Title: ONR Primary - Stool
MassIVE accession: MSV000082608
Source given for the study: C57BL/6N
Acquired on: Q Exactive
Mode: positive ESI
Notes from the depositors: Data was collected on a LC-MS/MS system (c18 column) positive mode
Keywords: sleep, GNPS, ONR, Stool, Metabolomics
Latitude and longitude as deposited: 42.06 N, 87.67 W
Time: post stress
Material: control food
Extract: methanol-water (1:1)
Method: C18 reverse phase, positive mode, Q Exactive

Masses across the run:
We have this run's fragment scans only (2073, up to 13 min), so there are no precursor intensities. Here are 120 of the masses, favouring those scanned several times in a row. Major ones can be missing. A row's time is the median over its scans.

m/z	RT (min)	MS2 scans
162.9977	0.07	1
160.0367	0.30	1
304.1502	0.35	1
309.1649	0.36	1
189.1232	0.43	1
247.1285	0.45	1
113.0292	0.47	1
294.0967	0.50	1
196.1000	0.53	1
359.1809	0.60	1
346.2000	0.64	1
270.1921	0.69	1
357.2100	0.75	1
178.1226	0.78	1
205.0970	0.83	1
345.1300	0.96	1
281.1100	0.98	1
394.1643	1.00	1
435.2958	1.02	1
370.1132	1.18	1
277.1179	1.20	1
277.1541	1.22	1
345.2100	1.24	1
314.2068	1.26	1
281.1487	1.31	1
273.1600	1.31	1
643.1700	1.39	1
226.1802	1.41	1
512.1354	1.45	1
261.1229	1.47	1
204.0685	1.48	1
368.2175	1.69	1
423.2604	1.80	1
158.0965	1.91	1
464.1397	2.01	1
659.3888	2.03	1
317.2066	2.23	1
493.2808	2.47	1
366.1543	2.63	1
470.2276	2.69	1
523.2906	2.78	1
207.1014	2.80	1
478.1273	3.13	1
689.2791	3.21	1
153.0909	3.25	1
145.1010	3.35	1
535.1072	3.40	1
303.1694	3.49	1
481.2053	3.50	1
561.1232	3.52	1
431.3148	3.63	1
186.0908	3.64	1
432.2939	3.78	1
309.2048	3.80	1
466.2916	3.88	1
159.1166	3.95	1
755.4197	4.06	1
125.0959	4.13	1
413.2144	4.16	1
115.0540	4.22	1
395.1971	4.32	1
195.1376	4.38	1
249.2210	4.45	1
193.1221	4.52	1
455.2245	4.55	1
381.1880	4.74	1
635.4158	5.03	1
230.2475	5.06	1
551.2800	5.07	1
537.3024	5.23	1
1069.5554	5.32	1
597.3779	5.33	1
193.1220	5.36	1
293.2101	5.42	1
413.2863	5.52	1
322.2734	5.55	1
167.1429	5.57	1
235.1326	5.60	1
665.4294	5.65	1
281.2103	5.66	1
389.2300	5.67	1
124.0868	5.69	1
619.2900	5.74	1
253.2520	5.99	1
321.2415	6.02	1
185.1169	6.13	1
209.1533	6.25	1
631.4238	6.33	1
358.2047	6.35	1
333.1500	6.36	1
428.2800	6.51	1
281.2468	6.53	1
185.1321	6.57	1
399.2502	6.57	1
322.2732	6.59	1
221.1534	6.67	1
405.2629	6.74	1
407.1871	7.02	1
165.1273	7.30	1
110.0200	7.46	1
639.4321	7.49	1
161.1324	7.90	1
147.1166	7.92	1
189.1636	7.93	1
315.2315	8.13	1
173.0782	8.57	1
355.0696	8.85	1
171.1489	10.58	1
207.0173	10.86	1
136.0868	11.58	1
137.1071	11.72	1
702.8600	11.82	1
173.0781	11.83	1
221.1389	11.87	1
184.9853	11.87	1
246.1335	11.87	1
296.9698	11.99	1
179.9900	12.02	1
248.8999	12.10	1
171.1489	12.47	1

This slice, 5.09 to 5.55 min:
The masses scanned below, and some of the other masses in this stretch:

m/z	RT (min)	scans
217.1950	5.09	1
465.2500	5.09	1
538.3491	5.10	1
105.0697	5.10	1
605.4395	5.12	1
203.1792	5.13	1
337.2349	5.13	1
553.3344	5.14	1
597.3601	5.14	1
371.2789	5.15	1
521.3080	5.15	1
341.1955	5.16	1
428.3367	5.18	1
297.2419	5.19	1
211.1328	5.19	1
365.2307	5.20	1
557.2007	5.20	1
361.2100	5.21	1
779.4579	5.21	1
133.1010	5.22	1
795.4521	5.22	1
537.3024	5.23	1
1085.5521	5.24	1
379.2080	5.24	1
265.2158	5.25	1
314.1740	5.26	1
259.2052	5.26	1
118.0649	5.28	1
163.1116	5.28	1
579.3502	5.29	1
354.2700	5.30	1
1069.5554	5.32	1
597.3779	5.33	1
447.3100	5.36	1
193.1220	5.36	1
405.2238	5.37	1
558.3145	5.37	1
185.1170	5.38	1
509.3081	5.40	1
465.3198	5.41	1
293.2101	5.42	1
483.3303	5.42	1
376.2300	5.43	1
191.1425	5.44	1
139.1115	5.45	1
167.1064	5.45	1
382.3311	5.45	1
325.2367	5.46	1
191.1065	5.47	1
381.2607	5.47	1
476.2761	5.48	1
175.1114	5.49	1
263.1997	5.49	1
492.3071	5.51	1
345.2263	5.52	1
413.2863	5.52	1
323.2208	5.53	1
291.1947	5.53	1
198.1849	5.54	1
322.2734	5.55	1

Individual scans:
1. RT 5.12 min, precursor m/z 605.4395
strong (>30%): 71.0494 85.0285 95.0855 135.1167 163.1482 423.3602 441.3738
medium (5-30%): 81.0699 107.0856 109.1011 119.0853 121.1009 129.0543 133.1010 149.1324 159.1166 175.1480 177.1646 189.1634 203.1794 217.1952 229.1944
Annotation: C36H61O7+; most likely C36H60O7 as [M+H]+. No structure assigned. Confidence 0.70.
Peaks: m/z 71.0494 C4H7O+ | m/z 81.0699 C6H9+ | m/z 85.0285 C4H5O2+ | m/z 95.0855 C7H11+ | m/z 107.0856 C8H11+ | m/z 109.1011 C8H13+ | m/z 119.0853 C9H11+ | m/z 121.1009 C9H13+ | m/z 129.0543 C6H9O3+ | m/z 133.1010 C10H13+ | m/z 135.1167 C10H15+ | m/z 149.1324 C11H17+ | m/z 159.1166 C12H15+ | m/z 163.1482 C12H19+ | m/z 175.1480 C13H19+ | m/z 177.1646 C13H21+ | m/z 189.1634 C14H21+ | m/z 203.1794 C15H23+ | m/z 217.1952 C16H25+ | m/z 229.1944 C17H25+ | m/z 423.3602 C30H47O+ | m/z 441.3738 C30H49O2+

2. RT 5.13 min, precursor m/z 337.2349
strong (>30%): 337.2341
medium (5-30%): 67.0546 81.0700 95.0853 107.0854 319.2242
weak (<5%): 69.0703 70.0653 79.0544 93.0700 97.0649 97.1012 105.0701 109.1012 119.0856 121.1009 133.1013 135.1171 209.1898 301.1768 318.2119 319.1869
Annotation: Precursor loses H2O to 319.2242. Fragments with one fitting formula: 135.1171 C10H15+, 133.1013 C10H13+, 121.1009 C9H13+, 119.0856 C9H11+, 109.1012 C8H13+, 107.0854 C8H11+, 105.0701 C8H9+, 97.1012 C7H13+, 97.0649 C6H9O+, 95.0853 C7H11+, 93.0700 C7H9+, 81.0700 C6H9+, 79.0544 C6H7+, 70.0653 C4H8N+, 69.0703 C5H9+, 67.0546 C5H7+.

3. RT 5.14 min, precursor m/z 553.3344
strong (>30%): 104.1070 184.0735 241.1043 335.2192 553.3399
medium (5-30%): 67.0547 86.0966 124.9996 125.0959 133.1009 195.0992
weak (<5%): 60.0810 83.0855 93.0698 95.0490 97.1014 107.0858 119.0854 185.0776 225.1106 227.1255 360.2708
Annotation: Fragments with one fitting formula: 133.1009 C10H13+, 125.0959 C8H13O+, 104.1070 C5H14NO+, 86.0966 C5H12N+, 67.0547 C5H7+.

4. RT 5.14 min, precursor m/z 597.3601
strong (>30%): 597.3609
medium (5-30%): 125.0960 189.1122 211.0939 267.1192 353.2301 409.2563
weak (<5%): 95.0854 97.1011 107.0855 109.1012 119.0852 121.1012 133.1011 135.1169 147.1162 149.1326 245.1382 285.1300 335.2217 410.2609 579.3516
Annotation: C30H54NaO10+; most likely C30H54O10 as [M+Na]+. No structure assigned. Confidence 0.84.
Peaks: m/z 95.0854 C7H11+ | m/z 97.1011 C7H13+ | m/z 107.0855 C8H11+ | m/z 109.1012 C8H13+ | m/z 119.0852 C9H11+ | m/z 121.1012 C9H13+ | m/z 125.0960 C8H13O+ | m/z 133.1011 C10H13+ | m/z 135.1169 C10H15+ | m/z 147.1162 C11H15+ | m/z 149.1326 C11H17+ | m/z 189.1122 C9H17O4+ | m/z 211.0939 C9H16NaO4+ | m/z 245.1382 C12H21O5+ | m/z 267.1192 C12H20NaO5+ | m/z 285.1300 C12H22NaO6+ | m/z 335.2217 C20H31O4+ | m/z 353.2301 C18H34NaO5+ | m/z 409.2563 C21H38NaO6+ | m/z 579.3516 C30H52NaO9+ loss of H2O | m/z 597.3609 C30H54NaO10+ (precursor)

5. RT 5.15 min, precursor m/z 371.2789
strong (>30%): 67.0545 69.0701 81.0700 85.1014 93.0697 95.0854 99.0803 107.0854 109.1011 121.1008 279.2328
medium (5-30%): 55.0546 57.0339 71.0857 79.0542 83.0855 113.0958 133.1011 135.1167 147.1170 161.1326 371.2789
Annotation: C21H39O5+; most likely C21H38O5 as [M+H]+. No structure assigned. Confidence 0.72.
Peaks: m/z 55.0546 C4H7+ | m/z 57.0339 C3H5O+ | m/z 67.0545 C5H7+ | m/z 69.0701 C5H9+ | m/z 71.0857 C5H11+ | m/z 79.0542 C6H7+ | m/z 81.0700 C6H9+ | m/z 83.0855 C6H11+ | m/z 85.1014 C6H13+ | m/z 93.0697 C7H9+ | m/z 95.0854 C7H11+ | m/z 99.0803 C6H11O+ | m/z 107.0854 C8H11+ | m/z 109.1011 C8H13+ | m/z 113.0958 C7H13O+ | m/z 121.1008 C9H13+ | m/z 133.1011 C10H13+ | m/z 135.1167 C10H15+ | m/z 147.1170 C11H15+ | m/z 161.1326 C12H17+ | m/z 279.2328 C18H31O2+ loss of C3H8O3 | m/z 371.2789 C21H39O5+ (precursor)

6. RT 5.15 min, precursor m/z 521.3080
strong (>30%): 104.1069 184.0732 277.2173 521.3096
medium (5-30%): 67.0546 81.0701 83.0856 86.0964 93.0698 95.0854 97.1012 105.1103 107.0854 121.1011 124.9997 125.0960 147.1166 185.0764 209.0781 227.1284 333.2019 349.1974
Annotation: Fragments with one fitting formula: 147.1166 C11H15+, 125.0960 C8H13O+, 121.1011 C9H13+, 107.0854 C8H11+, 104.1069 C5H14NO+, 97.1012 C7H13+, 95.0854 C7H11+, 93.0698 C7H9+, 86.0964 C5H12N+, 83.0856 C6H11+, 81.0701 C6H9+, 67.0546 C5H7+.

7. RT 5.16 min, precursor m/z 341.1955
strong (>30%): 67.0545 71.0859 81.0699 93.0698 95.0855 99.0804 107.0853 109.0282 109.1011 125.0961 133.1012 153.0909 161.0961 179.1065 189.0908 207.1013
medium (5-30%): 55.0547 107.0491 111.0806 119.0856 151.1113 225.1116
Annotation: Tentative composition C18H29O6+. Confidence 0.70.
Peaks: m/z 55.0547 C4H7+ | m/z 67.0545 C5H7+ | m/z 71.0859 C5H11+ | m/z 81.0699 C6H9+ | m/z 93.0698 C7H9+ | m/z 95.0855 C7H11+ | m/z 99.0804 C6H11O+ | m/z 107.0491 C7H7O+ | m/z 107.0853 C8H11+ | m/z 109.0282 C6H5O2+ | m/z 109.1011 C8H13+ | m/z 111.0806 C7H11O+ | m/z 119.0856 C9H11+ | m/z 125.0961 C8H13O+ | m/z 133.1012 C10H13+ | m/z 151.1113 C10H15O+ | m/z 153.0909 C9H13O2+ | m/z 161.0961 C11H13O+ | m/z 179.1065 C11H15O2+ | m/z 207.1013 C12H15O3+ | m/z 225.1116 C12H17O4+

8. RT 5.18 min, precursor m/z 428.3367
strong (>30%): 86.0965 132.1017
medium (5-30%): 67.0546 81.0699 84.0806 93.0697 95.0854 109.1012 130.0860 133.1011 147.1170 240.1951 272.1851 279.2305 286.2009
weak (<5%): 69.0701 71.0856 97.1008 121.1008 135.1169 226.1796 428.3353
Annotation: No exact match. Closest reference: FA 18:1 amide of leucine ([M+H]+ 396.3472), shifted by +31.9898 (+O2). 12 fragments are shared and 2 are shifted. That gives C24H45NO5 ([M+H]+). The link is tentative.
Peaks: m/z 81.0699 C6H9+ | m/z 86.0965 C5H12N+ | m/z 93.0697 C7H9+ | m/z 95.0854 C7H11+ | m/z 97.1008 C7H13+ | m/z 109.1012 C8H13+ | m/z 121.1008 C9H13+ | m/z 132.1017 C6H14NO2+ | m/z 133.1011 C10H13+ | m/z 135.1169 C10H15+ | m/z 279.2305 C18H31O2+ | m/z 428.3353 C24H46NO5+ (precursor)

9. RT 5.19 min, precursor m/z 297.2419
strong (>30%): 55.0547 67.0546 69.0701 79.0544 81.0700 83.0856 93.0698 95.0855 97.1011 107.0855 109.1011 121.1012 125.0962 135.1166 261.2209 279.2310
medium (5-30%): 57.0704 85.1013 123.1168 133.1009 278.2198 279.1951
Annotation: A weak lead: FA 18:1;O2, C18H34O4, [M+H-H2O]+. Confidence 0.54.
Peaks: m/z 55.0547 C4H7+ | m/z 57.0704 C4H9+ | m/z 67.0546 C5H7+ | m/z 69.0701 C5H9+ | m/z 79.0544 C6H7+ | m/z 81.0700 C6H9+ | m/z 83.0856 C6H11+ | m/z 85.1013 C6H13+ | m/z 93.0698 C7H9+ | m/z 95.0855 C7H11+ | m/z 97.1011 C7H13+ | m/z 107.0855 C8H11+ | m/z 109.1011 C8H13+ | m/z 121.1012 C9H13+ | m/z 123.1168 C9H15+ | m/z 125.0962 C8H13O+ | m/z 133.1009 C10H13+ | m/z 135.1166 C10H15+ | m/z 261.2209 C18H29O+ loss of 2 H2O | m/z 279.2310 C18H31O2+ loss of H2O

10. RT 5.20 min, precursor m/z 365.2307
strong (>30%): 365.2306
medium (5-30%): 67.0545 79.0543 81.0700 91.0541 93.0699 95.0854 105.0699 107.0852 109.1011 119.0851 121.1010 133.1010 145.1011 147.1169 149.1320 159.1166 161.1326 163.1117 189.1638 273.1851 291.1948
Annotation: Tentative composition C21H33O5+. Confidence 0.78.
Peaks: m/z 67.0545 C5H7+ | m/z 79.0543 C6H7+ | m/z 81.0700 C6H9+ | m/z 91.0541 C7H7+ | m/z 93.0699 C7H9+ | m/z 95.0854 C7H11+ | m/z 105.0699 C8H9+ | m/z 107.0852 C8H11+ | m/z 109.1011 C8H13+ | m/z 119.0851 C9H11+ | m/z 121.1010 C9H13+ | m/z 133.1010 C10H13+ | m/z 145.1011 C11H13+ | m/z 147.1169 C11H15+ | m/z 149.1320 C11H17+ | m/z 159.1166 C12H15+ | m/z 161.1326 C12H17+ | m/z 163.1117 C11H15O+ | m/z 189.1638 C14H21+ | m/z 273.1851 C18H25O2+ loss of C3H8O3 | m/z 291.1948 C18H27O3+ loss of C3H6O2 | m/z 365.2306 C21H33O5+ (precursor)

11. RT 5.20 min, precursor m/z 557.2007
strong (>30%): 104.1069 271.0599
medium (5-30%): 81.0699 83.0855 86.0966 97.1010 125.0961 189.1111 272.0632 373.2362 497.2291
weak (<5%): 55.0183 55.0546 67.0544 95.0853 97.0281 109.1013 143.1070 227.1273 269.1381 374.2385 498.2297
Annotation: Fragments with one fitting formula: 125.0961 C8H13O+, 104.1069 C5H14NO+, 97.1010 C7H13+, 86.0966 C5H12N+, 83.0855 C6H11+, 81.0699 C6H9+.

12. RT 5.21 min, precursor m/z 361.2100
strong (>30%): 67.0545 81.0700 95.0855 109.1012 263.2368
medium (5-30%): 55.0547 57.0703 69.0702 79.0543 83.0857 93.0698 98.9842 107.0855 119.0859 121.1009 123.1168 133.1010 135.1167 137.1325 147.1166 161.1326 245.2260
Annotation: Fragments with one fitting formula: 161.1326 C12H17+, 147.1166 C11H15+, 137.1325 C10H17+, 135.1167 C10H15+, 133.1010 C10H13+, 123.1168 C9H15+, 121.1009 C9H13+, 119.0859 C9H11+, 109.1012 C8H13+, 107.0855 C8H11+, 95.0855 C7H11+, 93.0698 C7H9+, 83.0857 C6H11+, 81.0700 C6H9+, 79.0543 C6H7+, 69.0702 C5H9+, 67.0545 C5H7+, 57.0703 C4H9+, 55.0547 C4H7+.

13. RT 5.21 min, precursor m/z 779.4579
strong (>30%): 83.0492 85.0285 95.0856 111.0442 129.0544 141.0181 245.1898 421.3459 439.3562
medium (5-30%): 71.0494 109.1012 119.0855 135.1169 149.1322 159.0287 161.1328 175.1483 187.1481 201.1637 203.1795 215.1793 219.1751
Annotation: Tentative composition C42H67O13+. Confidence 0.80.
Peaks: m/z 71.0494 C4H7O+ | m/z 83.0492 C5H7O+ | m/z 85.0285 C4H5O2+ | m/z 95.0856 C7H11+ | m/z 109.1012 C8H13+ | m/z 111.0442 C6H7O2+ | m/z 119.0855 C9H11+ | m/z 129.0544 C6H9O3+ | m/z 135.1169 C10H15+ | m/z 141.0181 C6H5O4+ | m/z 149.1322 C11H17+ | m/z 159.0287 C6H7O5+ | m/z 161.1328 C12H17+ | m/z 175.1483 C13H19+ | m/z 187.1481 C14H19+ | m/z 201.1637 C15H21+ | m/z 203.1795 C15H23+ | m/z 215.1793 C16H23+ | m/z 219.1751 C15H23O+ | m/z 245.1898 C17H25O+ | m/z 421.3459 C30H45O+ | m/z 439.3562 C30H47O2+

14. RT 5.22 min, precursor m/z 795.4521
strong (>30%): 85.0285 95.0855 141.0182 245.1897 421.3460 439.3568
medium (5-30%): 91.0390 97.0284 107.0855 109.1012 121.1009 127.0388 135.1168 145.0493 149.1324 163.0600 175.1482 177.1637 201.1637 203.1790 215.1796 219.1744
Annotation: C42H67O14+; most likely C42H66O14 as [M+H]+. No structure assigned. Confidence 0.87. Likely class: Prenol lipids.
Peaks: m/z 85.0285 C4H5O2+ | m/z 91.0390 C3H7O3+ | m/z 95.0855 C7H11+ | m/z 97.0284 C5H5O2+ | m/z 107.0855 C8H11+ | m/z 109.1012 C8H13+ | m/z 121.1009 C9H13+ | m/z 127.0388 C6H7O3+ | m/z 135.1168 C10H15+ | m/z 141.0182 C6H5O4+ | m/z 145.0493 C6H9O4+ | m/z 149.1324 C11H17+ | m/z 163.0600 C6H11O5+ | m/z 175.1482 C13H19+ | m/z 177.1637 C13H21+ | m/z 201.1637 C15H21+ | m/z 203.1790 C15H23+ | m/z 215.1796 C16H23+ | m/z 219.1744 C15H23O+ | m/z 245.1897 C17H25O+ | m/z 421.3460 C30H45O+ | m/z 439.3568 C30H47O2+
Structure candidates for C42H66O14 [M+H]+, most likely first: CC1(C)CC(=O)C2(C)CCC3(C)C(=CCC4C5(C)CCC(OC6OC(C(=O)O)C(O)C(O)C6OC6OC(CO)C(O)C(O)C6O)C(C)(CO)C5CCC43C)C2C1: 0.14 | other: 0.86

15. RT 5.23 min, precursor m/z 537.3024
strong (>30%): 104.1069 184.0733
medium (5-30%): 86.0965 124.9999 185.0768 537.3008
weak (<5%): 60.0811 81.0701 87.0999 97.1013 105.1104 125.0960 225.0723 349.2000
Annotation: Fragments with one fitting formula: 104.1069 C5H14NO+, 86.0965 C5H12N+.

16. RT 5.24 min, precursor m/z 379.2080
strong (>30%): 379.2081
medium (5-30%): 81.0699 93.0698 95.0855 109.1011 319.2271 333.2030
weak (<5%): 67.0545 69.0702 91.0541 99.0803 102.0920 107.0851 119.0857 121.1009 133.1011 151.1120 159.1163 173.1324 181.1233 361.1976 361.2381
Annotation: C19H32NaO6+; most likely C19H32O6 as [M+Na]+. No structure assigned. Confidence 0.91.
Peaks: m/z 67.0545 C5H7+ | m/z 69.0702 C5H9+ | m/z 81.0699 C6H9+ | m/z 91.0541 C7H7+ | m/z 93.0698 C7H9+ | m/z 95.0855 C7H11+ | m/z 99.0803 C6H11O+ | m/z 107.0851 C8H11+ | m/z 109.1011 C8H13+ | m/z 119.0857 C9H11+ | m/z 121.1009 C9H13+ | m/z 133.1011 C10H13+ | m/z 151.1120 C10H15O+ | m/z 159.1163 C12H15+ | m/z 173.1324 C13H17+ | m/z 333.2030 C18H30NaO4+ loss of CH2O2 | m/z 361.1976 C19H30NaO5+ loss of H2O | m/z 379.2081 C19H32NaO6+ (precursor)

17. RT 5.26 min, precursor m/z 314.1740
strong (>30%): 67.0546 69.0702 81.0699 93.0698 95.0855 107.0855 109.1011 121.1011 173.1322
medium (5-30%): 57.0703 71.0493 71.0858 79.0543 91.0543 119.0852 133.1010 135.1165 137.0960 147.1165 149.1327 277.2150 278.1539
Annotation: Ion formula C19H24NO3+; adduct and structure open. Confidence 0.97.
Peaks: m/z 57.0703 C4H9+ | m/z 67.0546 C5H7+ | m/z 69.0702 C5H9+ | m/z 71.0493 C4H7O+ | m/z 71.0858 C5H11+ | m/z 79.0543 C6H7+ | m/z 81.0699 C6H9+ | m/z 91.0543 C7H7+ | m/z 93.0698 C7H9+ | m/z 95.0855 C7H11+ | m/z 107.0855 C8H11+ | m/z 109.1011 C8H13+ | m/z 119.0852 C9H11+ | m/z 121.1011 C9H13+ | m/z 133.1010 C10H13+ | m/z 135.1165 C10H15+ | m/z 137.0960 C9H13O+ | m/z 147.1165 C11H15+ | m/z 149.1327 C11H17+ | m/z 173.1322 C13H17+ | m/z 278.1539 C19H20NO+ loss of 2 H2O

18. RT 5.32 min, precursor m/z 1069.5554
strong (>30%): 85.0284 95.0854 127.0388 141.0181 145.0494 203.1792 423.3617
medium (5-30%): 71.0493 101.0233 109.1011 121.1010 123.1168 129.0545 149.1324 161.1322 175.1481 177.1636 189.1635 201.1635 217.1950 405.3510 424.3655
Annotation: Soyasaponin bg, CC1=C(O)C(=O)CC(OC2CC(C)(C)CC3C4=CCC5C6(C)CCC(OC7OC(C(=O)O)C(O)C(O)C7OC7OC(CO)C(O)C(O)C7OC7OC(C)C(O)C(O)C7O)C(C)(CO)C6CCC5(C)C4(C)CCC23C)O1 or a close isomer (C54H84O21, [M+H]+). Confidence 0.90.
Peaks: m/z 71.0493 C4H7O+ | m/z 85.0284 C4H5O2+ | m/z 95.0854 C7H11+ | m/z 101.0233 C4H5O3+ | m/z 109.1011 C8H13+ | m/z 121.1010 C9H13+ | m/z 123.1168 C9H15+ | m/z 127.0388 C6H7O3+ | m/z 129.0545 C6H9O3+ | m/z 141.0181 C6H5O4+ | m/z 145.0494 C6H9O4+ | m/z 149.1324 C11H17+ | m/z 161.1322 C12H17+ | m/z 175.1481 C13H19+ | m/z 177.1636 C13H21+ | m/z 189.1635 C14H21+ | m/z 201.1635 C15H21+ | m/z 203.1792 C15H23+ | m/z 217.1950 C16H25+ | m/z 405.3510 C30H45+ | m/z 423.3617 C30H47O+
Structure candidates, most likely first: Soyasaponin bg, CC1=C(O)C(=O)CC(OC2CC(C)(C)CC3C4=CCC5C6(C)CCC(OC7OC(C(=O)O)C(O)C(O)C7OC7OC(CO)C(O)C(O)C7OC7OC(C)C(O)C(O)C7O)C(C)(CO)C6CCC5(C)C4(C)CCC23C)O1 as [M+H]+: 0.21 | Primulic acid, CC1OC(OC2C(OC3CCC4(C)C(CCC5(C)C4CC=C4C6CC(C)(C)CCC6(CO)C(O)CC45C)C3(C)C)OC(C(=O)O)C(OC3OC(COC4OC(CO)C(O)C(O)C4O)C(O)C(O)C3O)C2O)C(O)C(O)C1O as [M+H-2H2O]+: 0.03 | other: 0.76

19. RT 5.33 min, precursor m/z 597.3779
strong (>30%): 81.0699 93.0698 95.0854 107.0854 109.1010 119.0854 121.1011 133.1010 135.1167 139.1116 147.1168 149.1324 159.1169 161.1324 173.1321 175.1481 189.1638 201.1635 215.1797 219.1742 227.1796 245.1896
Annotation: Level 3: related to the [M+H]+ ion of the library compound, CC(=O)OCC1(C)C(OC(C)=O)CCC2(C)CC3CCC4=C(CC(=O)C5C4(C)CCC(OC(C)=O)C5(C)C)CC3(C)CC21, with -H2 (-2.0157 Da). (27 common, 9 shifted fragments) Likely C36H52O7, observed as [M+H]+. Reads as two fewer hydrogens (one more ring or double bond). The formula is firmer than the structure.
Peaks: m/z 81.0699 C6H9+ | m/z 93.0698 C7H9+ | m/z 95.0854 C7H11+ | m/z 107.0854 C8H11+ | m/z 109.1010 C8H13+ | m/z 119.0854 C9H11+ | m/z 121.1011 C9H13+ | m/z 133.1010 C10H13+ | m/z 135.1167 C10H15+ | m/z 147.1168 C11H15+ | m/z 149.1324 C11H17+ | m/z 159.1169 C12H15+ | m/z 161.1324 C12H17+ | m/z 173.1321 C13H17+ | m/z 175.1481 C13H19+ | m/z 189.1638 C14H21+ | m/z 201.1635 C15H21+ | m/z 215.1797 C16H23+ | m/z 219.1742 C15H23O+ | m/z 227.1796 C17H23+ | m/z 245.1896 C17H25O+

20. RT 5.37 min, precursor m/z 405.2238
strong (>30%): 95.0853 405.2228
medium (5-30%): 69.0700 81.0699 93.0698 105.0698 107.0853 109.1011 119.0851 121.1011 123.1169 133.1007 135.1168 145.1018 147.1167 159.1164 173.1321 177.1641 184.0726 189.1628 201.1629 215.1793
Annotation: Ion formula C21H34NaO6+; adduct and structure open. This ion alone may not settle the call. Confidence 0.91.
Peaks: m/z 69.0700 C5H9+ | m/z 81.0699 C6H9+ | m/z 93.0698 C7H9+ | m/z 95.0853 C7H11+ | m/z 105.0698 C8H9+ | m/z 107.0853 C8H11+ | m/z 109.1011 C8H13+ | m/z 119.0851 C9H11+ | m/z 121.1011 C9H13+ | m/z 123.1169 C9H15+ | m/z 133.1007 C10H13+ | m/z 135.1168 C10H15+ | m/z 145.1018 C11H13+ | m/z 147.1167 C11H15+ | m/z 159.1164 C12H15+ | m/z 173.1321 C13H17+ | m/z 177.1641 C13H21+ | m/z 189.1628 C14H21+ | m/z 201.1629 C15H21+ | m/z 215.1793 C16H23+ | m/z 405.2228 C21H34NaO6+ (precursor)

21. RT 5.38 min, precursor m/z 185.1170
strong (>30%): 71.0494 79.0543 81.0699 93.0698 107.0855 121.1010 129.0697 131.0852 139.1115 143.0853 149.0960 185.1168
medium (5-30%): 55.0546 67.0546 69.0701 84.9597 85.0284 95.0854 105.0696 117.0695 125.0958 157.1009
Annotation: Precursor ion composition C10H17O3+; no structure assigned.
Peaks: m/z 55.0546 C4H7+ | m/z 67.0546 C5H7+ | m/z 69.0701 C5H9+ | m/z 71.0494 C4H7O+ | m/z 79.0543 C6H7+ | m/z 81.0699 C6H9+ | m/z 85.0284 C4H5O2+ | m/z 93.0698 C7H9+ loss of C3H8O3 | m/z 95.0854 C7H11+ loss of C3H6O3 | m/z 105.0696 C8H9+ | m/z 107.0855 C8H11+ loss of C2H6O3 | m/z 117.0695 C9H9+ | m/z 121.1010 C9H13+ loss of CH2O2 + H2O | m/z 125.0958 C8H13O+ loss of C2H4O2 | m/z 131.0852 C10H11+ loss of 3 H2O | m/z 139.1115 C9H15O+ loss of CH2O2 | m/z 149.0960 C10H13O+ loss of 2 H2O | m/z 185.1168 C10H17O3+ (precursor)

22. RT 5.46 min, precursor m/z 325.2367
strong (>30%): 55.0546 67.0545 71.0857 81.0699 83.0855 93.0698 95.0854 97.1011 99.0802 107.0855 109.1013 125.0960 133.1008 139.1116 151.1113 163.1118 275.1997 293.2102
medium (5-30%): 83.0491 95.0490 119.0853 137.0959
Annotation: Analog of FA 18:3;O; mass difference +30.0106, +CH2O. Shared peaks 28, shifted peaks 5. So [M+H]+ of C19H32O4. The formula is firmer than the structure.
Peaks: m/z 55.0546 C4H7+ | m/z 67.0545 C5H7+ | m/z 71.0857 C5H11+ | m/z 81.0699 C6H9+ | m/z 83.0491 C5H7O+ | m/z 83.0855 C6H11+ | m/z 93.0698 C7H9+ | m/z 95.0490 C6H7O+ | m/z 95.0854 C7H11+ | m/z 97.1011 C7H13+ | m/z 99.0802 C6H11O+ | m/z 107.0855 C8H11+ | m/z 109.1013 C8H13+ | m/z 119.0853 C9H11+ | m/z 125.0960 C8H13O+ | m/z 133.1008 C10H13+ | m/z 137.0959 C9H13O+ | m/z 139.1116 C9H15O+ | m/z 151.1113 C10H15O+ | m/z 163.1118 C11H15O+

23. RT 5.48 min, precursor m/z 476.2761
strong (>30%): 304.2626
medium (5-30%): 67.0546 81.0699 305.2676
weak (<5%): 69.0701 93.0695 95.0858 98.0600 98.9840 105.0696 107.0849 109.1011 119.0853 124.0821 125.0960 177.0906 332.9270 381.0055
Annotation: C23H43NO7P+; most likely C23H42NO7P as [M+H]+. No structure assigned. Confidence 0.96. Likely class: Glycerophospholipids.
Peaks: m/z 67.0546 C5H7+ | m/z 81.0699 C6H9+ | m/z 304.2626 C20H34NO+
Structure candidates for C23H42NO7P [M+H]+, most likely first: GP-NAE 18:3, CCC=CCC=CCC=CCCCCCCCC(=O)NCCOP(=O)(O)OCC(O)CO: 0.54 | other: 0.46

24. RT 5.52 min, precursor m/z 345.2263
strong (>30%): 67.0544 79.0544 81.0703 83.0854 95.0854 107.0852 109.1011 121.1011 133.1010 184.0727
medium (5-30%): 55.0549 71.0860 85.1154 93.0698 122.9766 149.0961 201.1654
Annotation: Formula candidates: C18H33O6+, score 0.81. If right, neutral C18H32O6, [M+H]+. Under C18H33O6+: fragment formulas: 149.0961 C10H13O+, 133.1010 C10H13+, 121.1011 C9H13+, 109.1011 C8H13+, 107.0852 C8H11+, 95.0854 C7H11+, 93.0698 C7H9+, 83.0854 C6H11+, 81.0703 C6H9+, 79.0544 C6H7+, 71.0860 C5H11+, 67.0544 C5H7+, 55.0549 C4H7+.

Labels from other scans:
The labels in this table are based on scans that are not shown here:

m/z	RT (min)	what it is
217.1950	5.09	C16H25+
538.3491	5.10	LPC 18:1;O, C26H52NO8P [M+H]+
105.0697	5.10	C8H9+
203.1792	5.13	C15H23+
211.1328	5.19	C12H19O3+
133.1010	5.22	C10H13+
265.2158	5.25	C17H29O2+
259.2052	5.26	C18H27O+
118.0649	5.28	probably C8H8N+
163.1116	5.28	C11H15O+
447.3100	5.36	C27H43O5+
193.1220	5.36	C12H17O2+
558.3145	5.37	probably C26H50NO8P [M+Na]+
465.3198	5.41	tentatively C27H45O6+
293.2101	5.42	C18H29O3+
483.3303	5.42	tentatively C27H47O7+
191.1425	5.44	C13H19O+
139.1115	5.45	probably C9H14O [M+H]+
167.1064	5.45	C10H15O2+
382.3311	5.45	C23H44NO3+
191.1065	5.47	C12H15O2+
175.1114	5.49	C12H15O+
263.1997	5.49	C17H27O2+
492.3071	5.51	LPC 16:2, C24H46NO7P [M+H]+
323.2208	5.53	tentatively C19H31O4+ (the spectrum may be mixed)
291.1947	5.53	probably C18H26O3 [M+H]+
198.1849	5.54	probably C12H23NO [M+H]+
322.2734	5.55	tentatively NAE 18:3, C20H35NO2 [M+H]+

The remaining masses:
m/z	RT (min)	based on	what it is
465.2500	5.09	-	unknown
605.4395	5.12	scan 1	probably C36H60O7 [M+H]+
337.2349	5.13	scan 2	unknown
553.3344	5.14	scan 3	unknown
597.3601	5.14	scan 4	probably C30H54O10 [M+Na]+
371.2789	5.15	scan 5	probably C21H38O5 [M+H]+
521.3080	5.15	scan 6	unknown
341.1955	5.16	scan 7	tentatively C18H29O6+
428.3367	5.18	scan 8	probably C24H45NO5 [M+H]+
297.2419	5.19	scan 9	tentatively FA 18:1;O2, C18H34O4 [M+H-H2O]+
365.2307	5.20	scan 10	tentatively C21H33O5+
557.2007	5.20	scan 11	unknown
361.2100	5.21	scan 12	unknown
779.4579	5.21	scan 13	tentatively C42H67O13+
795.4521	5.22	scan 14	probably C42H66O14 [M+H]+
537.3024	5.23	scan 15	unknown
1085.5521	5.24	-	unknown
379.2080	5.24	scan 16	probably C19H32O6 [M+Na]+
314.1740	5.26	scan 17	C19H24NO3+
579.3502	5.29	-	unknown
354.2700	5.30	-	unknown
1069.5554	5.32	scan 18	Soyasaponin bg or an isomer, C54H84O21 [M+H]+
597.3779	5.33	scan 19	probably C36H52O7 [M+H]+
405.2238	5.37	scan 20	probably C21H34NaO6+
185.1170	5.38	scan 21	C10H17O3+
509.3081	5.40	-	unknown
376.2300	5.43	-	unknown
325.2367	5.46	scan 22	probably C19H32O4 [M+H]+
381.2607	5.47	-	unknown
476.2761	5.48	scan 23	probably C23H42NO7P [M+H]+
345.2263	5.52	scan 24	unknown
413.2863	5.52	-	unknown